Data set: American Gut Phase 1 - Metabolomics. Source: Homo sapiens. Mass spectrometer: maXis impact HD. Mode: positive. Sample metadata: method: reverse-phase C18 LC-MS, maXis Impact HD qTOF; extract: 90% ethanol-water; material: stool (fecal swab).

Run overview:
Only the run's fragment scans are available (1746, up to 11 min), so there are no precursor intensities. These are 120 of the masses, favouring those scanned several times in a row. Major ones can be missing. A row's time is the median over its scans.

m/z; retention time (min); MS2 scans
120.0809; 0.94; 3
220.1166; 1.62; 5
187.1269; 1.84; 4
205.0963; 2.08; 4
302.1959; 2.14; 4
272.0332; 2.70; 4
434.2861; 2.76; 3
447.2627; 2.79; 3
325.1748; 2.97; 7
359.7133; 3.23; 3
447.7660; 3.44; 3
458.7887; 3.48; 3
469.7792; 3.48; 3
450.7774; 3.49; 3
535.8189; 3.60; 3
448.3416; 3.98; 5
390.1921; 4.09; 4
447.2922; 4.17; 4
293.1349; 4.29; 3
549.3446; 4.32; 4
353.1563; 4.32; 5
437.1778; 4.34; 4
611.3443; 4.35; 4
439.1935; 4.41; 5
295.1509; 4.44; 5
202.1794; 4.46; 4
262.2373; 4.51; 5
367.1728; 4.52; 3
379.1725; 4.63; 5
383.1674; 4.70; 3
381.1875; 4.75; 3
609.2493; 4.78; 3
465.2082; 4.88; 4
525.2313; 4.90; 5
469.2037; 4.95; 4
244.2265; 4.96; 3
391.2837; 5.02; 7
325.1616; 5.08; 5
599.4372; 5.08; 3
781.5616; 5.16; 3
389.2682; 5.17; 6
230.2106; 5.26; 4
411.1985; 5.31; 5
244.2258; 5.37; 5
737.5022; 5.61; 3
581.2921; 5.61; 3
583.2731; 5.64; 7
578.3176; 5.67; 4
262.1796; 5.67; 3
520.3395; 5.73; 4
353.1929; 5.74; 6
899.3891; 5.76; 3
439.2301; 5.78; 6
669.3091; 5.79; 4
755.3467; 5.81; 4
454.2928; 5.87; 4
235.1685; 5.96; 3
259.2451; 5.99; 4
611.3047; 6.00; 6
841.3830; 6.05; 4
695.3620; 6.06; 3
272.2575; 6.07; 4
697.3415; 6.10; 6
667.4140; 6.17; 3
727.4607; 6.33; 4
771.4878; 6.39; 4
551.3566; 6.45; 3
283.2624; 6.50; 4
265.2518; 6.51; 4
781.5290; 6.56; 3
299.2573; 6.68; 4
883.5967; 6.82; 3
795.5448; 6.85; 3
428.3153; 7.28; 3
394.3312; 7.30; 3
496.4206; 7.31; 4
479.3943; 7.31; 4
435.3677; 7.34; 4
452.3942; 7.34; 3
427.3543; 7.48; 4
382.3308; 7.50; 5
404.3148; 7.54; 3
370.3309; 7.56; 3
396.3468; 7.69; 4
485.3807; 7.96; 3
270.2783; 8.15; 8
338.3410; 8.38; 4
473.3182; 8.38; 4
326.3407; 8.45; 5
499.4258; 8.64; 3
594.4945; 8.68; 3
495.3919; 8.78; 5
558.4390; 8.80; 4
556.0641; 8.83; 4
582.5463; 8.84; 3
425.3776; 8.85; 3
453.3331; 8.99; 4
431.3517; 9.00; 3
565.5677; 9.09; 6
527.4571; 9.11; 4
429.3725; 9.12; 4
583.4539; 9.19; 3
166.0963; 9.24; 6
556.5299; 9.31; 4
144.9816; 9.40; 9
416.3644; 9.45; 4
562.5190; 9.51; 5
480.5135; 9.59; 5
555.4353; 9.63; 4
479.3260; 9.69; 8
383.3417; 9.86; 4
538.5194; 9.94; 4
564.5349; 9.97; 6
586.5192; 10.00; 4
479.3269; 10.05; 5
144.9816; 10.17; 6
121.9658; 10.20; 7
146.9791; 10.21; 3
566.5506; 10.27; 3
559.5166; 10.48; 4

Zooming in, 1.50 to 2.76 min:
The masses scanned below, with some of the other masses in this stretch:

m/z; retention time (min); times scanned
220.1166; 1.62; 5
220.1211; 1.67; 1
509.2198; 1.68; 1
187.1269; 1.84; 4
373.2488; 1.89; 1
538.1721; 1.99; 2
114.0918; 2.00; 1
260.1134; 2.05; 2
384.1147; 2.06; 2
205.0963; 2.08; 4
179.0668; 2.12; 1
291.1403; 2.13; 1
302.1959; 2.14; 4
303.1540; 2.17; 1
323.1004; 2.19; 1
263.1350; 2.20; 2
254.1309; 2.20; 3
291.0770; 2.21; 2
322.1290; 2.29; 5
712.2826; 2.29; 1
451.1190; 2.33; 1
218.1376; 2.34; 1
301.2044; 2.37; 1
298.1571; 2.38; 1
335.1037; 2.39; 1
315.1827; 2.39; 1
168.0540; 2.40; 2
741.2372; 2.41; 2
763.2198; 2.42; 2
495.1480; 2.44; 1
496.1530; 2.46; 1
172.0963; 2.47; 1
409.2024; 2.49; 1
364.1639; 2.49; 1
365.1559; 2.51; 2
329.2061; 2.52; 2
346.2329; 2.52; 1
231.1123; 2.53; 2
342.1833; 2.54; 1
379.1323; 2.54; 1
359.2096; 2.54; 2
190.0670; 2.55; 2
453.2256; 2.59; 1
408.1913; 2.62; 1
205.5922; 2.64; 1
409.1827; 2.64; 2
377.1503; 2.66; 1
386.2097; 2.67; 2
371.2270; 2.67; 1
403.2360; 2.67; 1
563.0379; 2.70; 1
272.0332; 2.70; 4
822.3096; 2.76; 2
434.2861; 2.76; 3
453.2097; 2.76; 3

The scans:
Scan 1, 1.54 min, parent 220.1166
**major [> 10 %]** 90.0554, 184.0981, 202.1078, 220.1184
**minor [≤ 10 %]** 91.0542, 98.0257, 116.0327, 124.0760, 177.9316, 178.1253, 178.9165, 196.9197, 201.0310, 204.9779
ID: Likely pantothenic acid, CC(C)(CO)C(O)C(=O)NCCC(=O)O (C9H17NO5, [M+H]+). A better scan would help confirm this.
Ranked candidates for C9H17NO5 [M+H]+:
- pantothenic acid, CC(C)(CO)C(O)C(=O)NCCC(=O)O 86%
- none of these 14%
Fragment ions:
- m/z 90.0554 C3H8NO2+
- m/z 91.0542 C7H7+
- m/z 124.0760 C7H10NO+
- m/z 202.1078 C9H16NO4+ loss of H2O
- m/z 220.1184 precursor

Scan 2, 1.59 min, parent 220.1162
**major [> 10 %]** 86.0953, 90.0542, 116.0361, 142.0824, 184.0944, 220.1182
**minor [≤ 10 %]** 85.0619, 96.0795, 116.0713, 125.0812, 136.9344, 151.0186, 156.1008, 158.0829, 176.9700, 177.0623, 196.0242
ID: Best ion formula, uncertain: C9H18NO5+.
Fragment ions:
- m/z 86.0953 C5H12N+
- m/z 90.0542 C3H8NO2+
- m/z 96.0795 C6H10N+
- m/z 116.0713 C5H10NO2+
- m/z 156.1008 C8H14NO2+ loss of CH2O2 + H2O
- m/z 220.1182 precursor

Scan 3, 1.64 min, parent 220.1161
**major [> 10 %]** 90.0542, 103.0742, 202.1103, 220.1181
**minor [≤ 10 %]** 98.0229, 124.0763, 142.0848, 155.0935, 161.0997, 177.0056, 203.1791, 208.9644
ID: Ion formula C9H18NO5+; adduct and structure open.
Ranked candidates for C9H17NO5 [M+H]+:
- pantothenic acid, CC(C)(CO)C(O)C(=O)NCCC(=O)O 30%
- none of these 70%
Fragment ions:
- m/z 90.0542 C3H8NO2+
- m/z 98.0229 C4H4NO2+
- m/z 103.0742 C5H11O2+
- m/z 124.0763 C7H10NO+
- m/z 142.0848 C7H12NO2+ loss of C2H6O3
- m/z 220.1181 precursor

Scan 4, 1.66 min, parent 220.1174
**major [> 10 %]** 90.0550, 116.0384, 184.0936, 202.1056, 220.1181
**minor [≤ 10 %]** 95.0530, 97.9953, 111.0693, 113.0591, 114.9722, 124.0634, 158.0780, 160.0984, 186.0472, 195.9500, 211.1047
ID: C9H18NO5+; most likely C9H17NO5 as [M+H]+. No structure assigned.

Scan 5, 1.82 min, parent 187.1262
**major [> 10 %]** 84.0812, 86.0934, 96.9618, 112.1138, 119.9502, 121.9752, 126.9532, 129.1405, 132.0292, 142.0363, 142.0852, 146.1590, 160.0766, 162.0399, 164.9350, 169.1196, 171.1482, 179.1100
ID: Fragments with one fitting formula: 84.0812 C5H10N+.

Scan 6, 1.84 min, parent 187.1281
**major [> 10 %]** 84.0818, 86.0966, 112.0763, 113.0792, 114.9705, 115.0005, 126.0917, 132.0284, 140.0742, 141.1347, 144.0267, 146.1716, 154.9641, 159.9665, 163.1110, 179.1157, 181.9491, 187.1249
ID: Fragments with one fitting formula: 86.0966 C5H12N+.

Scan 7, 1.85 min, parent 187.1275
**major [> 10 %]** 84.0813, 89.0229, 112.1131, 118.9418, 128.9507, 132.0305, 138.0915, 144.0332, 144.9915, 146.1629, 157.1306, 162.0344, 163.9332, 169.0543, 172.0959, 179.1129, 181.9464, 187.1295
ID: Fragments with one fitting formula: 84.0813 C5H10N+.

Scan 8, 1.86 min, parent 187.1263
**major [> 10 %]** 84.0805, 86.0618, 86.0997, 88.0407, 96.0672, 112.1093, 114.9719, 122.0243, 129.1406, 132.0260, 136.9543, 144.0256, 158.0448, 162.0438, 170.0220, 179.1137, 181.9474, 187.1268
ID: Best ion formula, uncertain: C9H19N2S+. Another ion of the same compound would help confirm this. Much of the strong signal is not assigned to this ion.

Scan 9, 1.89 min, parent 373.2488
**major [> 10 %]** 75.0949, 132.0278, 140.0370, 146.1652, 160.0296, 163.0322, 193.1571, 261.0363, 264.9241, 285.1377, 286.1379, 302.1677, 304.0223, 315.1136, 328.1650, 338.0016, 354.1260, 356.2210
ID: Losses from the precursor: NH3 to 356.2210. Fragments with one fitting formula: 146.1652 C7H20N3+.

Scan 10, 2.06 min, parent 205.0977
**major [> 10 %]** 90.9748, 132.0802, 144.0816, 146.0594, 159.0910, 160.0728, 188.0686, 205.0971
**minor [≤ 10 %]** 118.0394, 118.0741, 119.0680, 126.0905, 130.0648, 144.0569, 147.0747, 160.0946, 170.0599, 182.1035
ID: Ion formula C11H13N2O2+; adduct and structure open. A better scan would help confirm this.

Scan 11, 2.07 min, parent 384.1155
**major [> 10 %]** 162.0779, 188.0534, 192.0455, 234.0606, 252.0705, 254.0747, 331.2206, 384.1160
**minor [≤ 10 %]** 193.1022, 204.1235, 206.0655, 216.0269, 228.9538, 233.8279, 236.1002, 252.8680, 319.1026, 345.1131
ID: [M+H]+ of C14H17N5O8; best candidate, uncertain: S-N6-succinyladenosine, O=C(O)CC(Nc1ncnc2c1ncn2C1OC(CO)C(O)C1O)C(=O)O.
Ranked candidates for C14H17N5O8 [M+H]+:
- S-N6-succinyladenosine, O=C(O)CC(Nc1ncnc2c1ncn2C1OC(CO)C(O)C1O)C(=O)O 51%
- none of these 49%
Fragment ions:
- m/z 188.0534 C5H8N4O4+•
- m/z 384.1160 precursor

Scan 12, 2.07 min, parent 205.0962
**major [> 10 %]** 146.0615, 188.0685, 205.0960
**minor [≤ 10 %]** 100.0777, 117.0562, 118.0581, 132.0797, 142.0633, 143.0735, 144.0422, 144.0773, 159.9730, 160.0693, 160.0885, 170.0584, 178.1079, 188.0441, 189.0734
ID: Ion formula C11H13N2O2+; adduct and structure open. A better scan would help confirm this.

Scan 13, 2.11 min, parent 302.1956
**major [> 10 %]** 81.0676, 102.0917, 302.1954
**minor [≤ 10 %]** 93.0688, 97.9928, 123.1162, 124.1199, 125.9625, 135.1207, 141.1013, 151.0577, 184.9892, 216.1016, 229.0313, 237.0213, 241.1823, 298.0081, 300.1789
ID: Ion formula C15H28NO5+; adduct and structure open. A better scan would help confirm this.

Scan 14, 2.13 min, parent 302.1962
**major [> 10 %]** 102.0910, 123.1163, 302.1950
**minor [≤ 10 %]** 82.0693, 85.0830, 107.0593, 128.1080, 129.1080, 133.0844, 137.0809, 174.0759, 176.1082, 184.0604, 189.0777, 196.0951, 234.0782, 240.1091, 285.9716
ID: Best ion formula, uncertain: C15H28NO5+.

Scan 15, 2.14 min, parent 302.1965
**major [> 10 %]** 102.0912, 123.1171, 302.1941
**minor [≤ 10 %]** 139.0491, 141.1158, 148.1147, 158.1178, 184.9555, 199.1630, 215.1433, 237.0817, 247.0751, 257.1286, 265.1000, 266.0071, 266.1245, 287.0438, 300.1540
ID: C15H28NO5+; most likely C15H27NO5 as [M+H]+. No structure assigned.
Ranked candidates for C15H27NO5 [M+H]+:
- CC1(C)CC(OC(=O)CCC(=O)O)CC(C)(C)N1CCO 14%
- CCON1C(C)(C)CC(OC(=O)CCC(=O)O)CC1(C)C 10%
- none of these 76%
Fragment ions:
- m/z 102.0912 C5H12NO+
- m/z 123.1171 C9H15+
- m/z 158.1178 C8H16NO2+
- m/z 302.1941 precursor

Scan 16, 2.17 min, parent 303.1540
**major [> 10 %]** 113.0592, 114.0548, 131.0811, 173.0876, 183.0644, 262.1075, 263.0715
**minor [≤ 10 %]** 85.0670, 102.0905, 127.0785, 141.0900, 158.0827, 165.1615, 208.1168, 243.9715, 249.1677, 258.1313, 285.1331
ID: Candidate ion formulas, none certain: C13H23N2O6+, score 0.13. Fragments with one fitting formula: 114.0548 C5H8NO2+.

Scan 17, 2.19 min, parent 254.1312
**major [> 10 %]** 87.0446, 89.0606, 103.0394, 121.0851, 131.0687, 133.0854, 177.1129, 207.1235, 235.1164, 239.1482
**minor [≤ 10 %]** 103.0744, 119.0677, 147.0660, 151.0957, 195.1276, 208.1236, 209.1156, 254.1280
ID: Not annotated.

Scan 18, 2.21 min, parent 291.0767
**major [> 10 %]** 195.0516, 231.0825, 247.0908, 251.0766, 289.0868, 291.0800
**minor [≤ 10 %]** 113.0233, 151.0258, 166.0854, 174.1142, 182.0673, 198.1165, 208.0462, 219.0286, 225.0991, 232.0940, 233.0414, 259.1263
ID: Fragments with one fitting formula: 113.0233 C5H5O3+.

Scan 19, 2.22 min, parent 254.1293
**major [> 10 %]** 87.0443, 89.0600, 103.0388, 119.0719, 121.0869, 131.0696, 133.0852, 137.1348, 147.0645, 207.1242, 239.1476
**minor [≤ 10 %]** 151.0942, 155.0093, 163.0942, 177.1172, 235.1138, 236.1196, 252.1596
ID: No confident match or formula.

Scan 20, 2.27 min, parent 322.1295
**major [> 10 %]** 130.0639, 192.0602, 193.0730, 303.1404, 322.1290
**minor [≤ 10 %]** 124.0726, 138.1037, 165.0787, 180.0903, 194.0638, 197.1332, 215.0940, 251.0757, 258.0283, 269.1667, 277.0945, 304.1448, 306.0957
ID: Best ion formula, uncertain: C17H16N5O2+.

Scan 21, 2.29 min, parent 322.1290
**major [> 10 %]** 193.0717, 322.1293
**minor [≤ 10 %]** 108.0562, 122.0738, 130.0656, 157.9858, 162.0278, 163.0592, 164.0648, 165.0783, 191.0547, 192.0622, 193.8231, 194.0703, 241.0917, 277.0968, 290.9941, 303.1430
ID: [M+H]+ of C17H15N5O2; best candidate, uncertain: 11S-(-)-penilloid A, O=C1NC(Cc2c[nH]c3ccccc23)C(=O)NC1=Cc1cnc[nH]1.
Ranked candidates for C17H15N5O2 [M+H]+:
- 11S-(-)-penilloid A, O=C1NC(Cc2c[nH]c3ccccc23)C(=O)NC1=Cc1cnc[nH]1 55%
- O=C1NC(Cc2c[nH]c3ccccc23)C(=O)NC1=Cc1ncc[nH]1 17%
- none of these 28%
Fragment ions:
- m/z 108.0562 C5H6N3+
- m/z 130.0656 C9H8N+
- m/z 165.0783 C9H11NO2+•
- m/z 191.0547 C8H7N4O2+
- m/z 193.0717 C8H9N4O2+
- m/z 194.0703 C12H8N3+
- m/z 322.1293 precursor

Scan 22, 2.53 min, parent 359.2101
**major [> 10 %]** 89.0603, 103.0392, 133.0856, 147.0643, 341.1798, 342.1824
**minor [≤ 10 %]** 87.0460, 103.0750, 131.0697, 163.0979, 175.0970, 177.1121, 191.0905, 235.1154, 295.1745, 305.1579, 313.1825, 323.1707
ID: Probably not a sample metabolite as such: magnesium adduct ion, MgC17H35O4S+.

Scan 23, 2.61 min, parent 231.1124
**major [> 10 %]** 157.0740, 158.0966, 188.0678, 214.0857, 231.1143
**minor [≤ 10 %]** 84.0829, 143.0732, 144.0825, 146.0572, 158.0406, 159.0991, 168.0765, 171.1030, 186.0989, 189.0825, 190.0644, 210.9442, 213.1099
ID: Likely Tetrahydroharman-3-carboxylic acid, CC1NC(C(=O)O)Cc2c1[nH]c1ccccc21 (C13H14N2O2, [M+H]+). Likely class: Harmala alkaloids. A better scan would help confirm this.
Ranked candidates for C13H14N2O2 [M+H]+:
- Tetrahydroharman-3-carboxylic acid, CC1NC(C(=O)O)Cc2c1[nH]c1ccccc21 80%
- none of these 20%
Fragment ions:
- m/z 158.0966 C11H12N+ loss of C2H3NO2
- m/z 214.0857 C13H12NO2+ loss of NH3
- m/z 231.1143 precursor

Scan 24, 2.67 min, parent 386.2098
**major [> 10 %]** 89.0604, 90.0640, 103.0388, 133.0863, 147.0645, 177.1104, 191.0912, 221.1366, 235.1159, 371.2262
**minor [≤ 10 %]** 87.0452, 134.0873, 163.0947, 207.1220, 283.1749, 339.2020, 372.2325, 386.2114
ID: Probably not a sample metabolite as such: magnesium adduct ion, MgC13H34N2O9+.

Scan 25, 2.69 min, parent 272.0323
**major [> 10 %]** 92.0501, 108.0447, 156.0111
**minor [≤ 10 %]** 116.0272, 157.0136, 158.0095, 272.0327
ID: Candidate ion formulas, none certain: C9H10N3O5S+, score 0.42. Fragments with one fitting formula: 108.0447 C6H6NO+, 92.0501 C6H6N+.

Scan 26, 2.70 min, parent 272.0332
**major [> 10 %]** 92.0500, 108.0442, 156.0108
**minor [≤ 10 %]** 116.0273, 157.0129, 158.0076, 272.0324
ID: [M+H]+ of C9H10N4O2S2; best candidate, uncertain: sulfamethizole, Cc1nnc(NS(=O)(=O)c2ccc(N)cc2)s1. What was isolated is the M+1 isotope of that ion.

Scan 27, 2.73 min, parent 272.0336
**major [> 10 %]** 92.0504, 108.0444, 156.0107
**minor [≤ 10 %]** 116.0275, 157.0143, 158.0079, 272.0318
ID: [M+H]+ of C9H10N4O2S2; best candidate, uncertain: sulfamethizole, Cc1nnc(NS(=O)(=O)c2ccc(N)cc2)s1. What was isolated is the M+1 isotope of that ion.

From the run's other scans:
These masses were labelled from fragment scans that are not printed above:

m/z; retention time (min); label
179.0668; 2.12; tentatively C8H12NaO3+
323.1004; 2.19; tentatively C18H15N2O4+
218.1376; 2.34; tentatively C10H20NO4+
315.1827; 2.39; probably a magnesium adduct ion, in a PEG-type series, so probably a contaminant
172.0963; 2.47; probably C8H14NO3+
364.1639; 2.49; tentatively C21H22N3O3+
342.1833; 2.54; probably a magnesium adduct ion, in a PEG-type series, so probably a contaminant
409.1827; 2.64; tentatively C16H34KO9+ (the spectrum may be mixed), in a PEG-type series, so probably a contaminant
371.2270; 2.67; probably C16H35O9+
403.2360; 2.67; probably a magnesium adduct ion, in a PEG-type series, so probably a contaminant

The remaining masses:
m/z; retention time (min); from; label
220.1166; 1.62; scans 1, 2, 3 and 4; likely pantothenic acid, C9H17NO5 [M+H]+
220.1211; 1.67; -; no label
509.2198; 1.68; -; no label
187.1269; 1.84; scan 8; tentatively C9H19N2S+ (the spectrum may be mixed)
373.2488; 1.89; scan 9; no label
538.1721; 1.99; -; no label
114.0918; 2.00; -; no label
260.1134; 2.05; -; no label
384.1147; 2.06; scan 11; tentatively S-N6-succinyladenosine, C14H17N5O8 [M+H]+
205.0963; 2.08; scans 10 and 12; probably C11H13N2O2+
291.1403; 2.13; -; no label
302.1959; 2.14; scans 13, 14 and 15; probably C15H27NO5 [M+H]+
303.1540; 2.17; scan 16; no label
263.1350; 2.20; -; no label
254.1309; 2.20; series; likely a PEG-type polymer or detergent, in a series 44.026 Da apart in neutral mass
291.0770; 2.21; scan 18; no label
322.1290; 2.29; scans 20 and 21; tentatively 11S-(-)-penilloid A, C17H15N5O2 [M+H]+
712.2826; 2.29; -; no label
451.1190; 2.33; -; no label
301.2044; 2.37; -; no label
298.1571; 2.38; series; likely a PEG-type polymer or detergent, in a series 44.026 Da apart in neutral mass
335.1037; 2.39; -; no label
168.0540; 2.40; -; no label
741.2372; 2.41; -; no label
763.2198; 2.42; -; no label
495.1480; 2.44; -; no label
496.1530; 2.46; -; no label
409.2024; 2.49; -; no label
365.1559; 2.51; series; likely a PEG-type polymer or detergent, in a series 44.026 Da apart in neutral mass
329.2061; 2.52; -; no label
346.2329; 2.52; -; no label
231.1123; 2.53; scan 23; likely Tetrahydroharman-3-carboxylic acid, C13H14N2O2 [M+H]+
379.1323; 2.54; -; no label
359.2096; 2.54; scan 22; probably a magnesium adduct ion, in a PEG-type series, so probably a contaminant
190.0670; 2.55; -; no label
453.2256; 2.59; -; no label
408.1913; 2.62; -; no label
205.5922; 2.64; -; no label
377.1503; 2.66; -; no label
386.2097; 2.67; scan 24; probably a magnesium adduct ion, in a PEG-type series, so probably a contaminant
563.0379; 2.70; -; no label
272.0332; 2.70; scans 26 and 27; perhaps an isotope peak of C9H11N4O2S2+
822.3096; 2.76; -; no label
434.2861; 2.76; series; likely a PEG-type polymer or detergent, in a series 44.026 Da apart in neutral mass
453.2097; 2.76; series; likely a PEG-type polymer or detergent, in a series 44.026 Da apart in neutral mass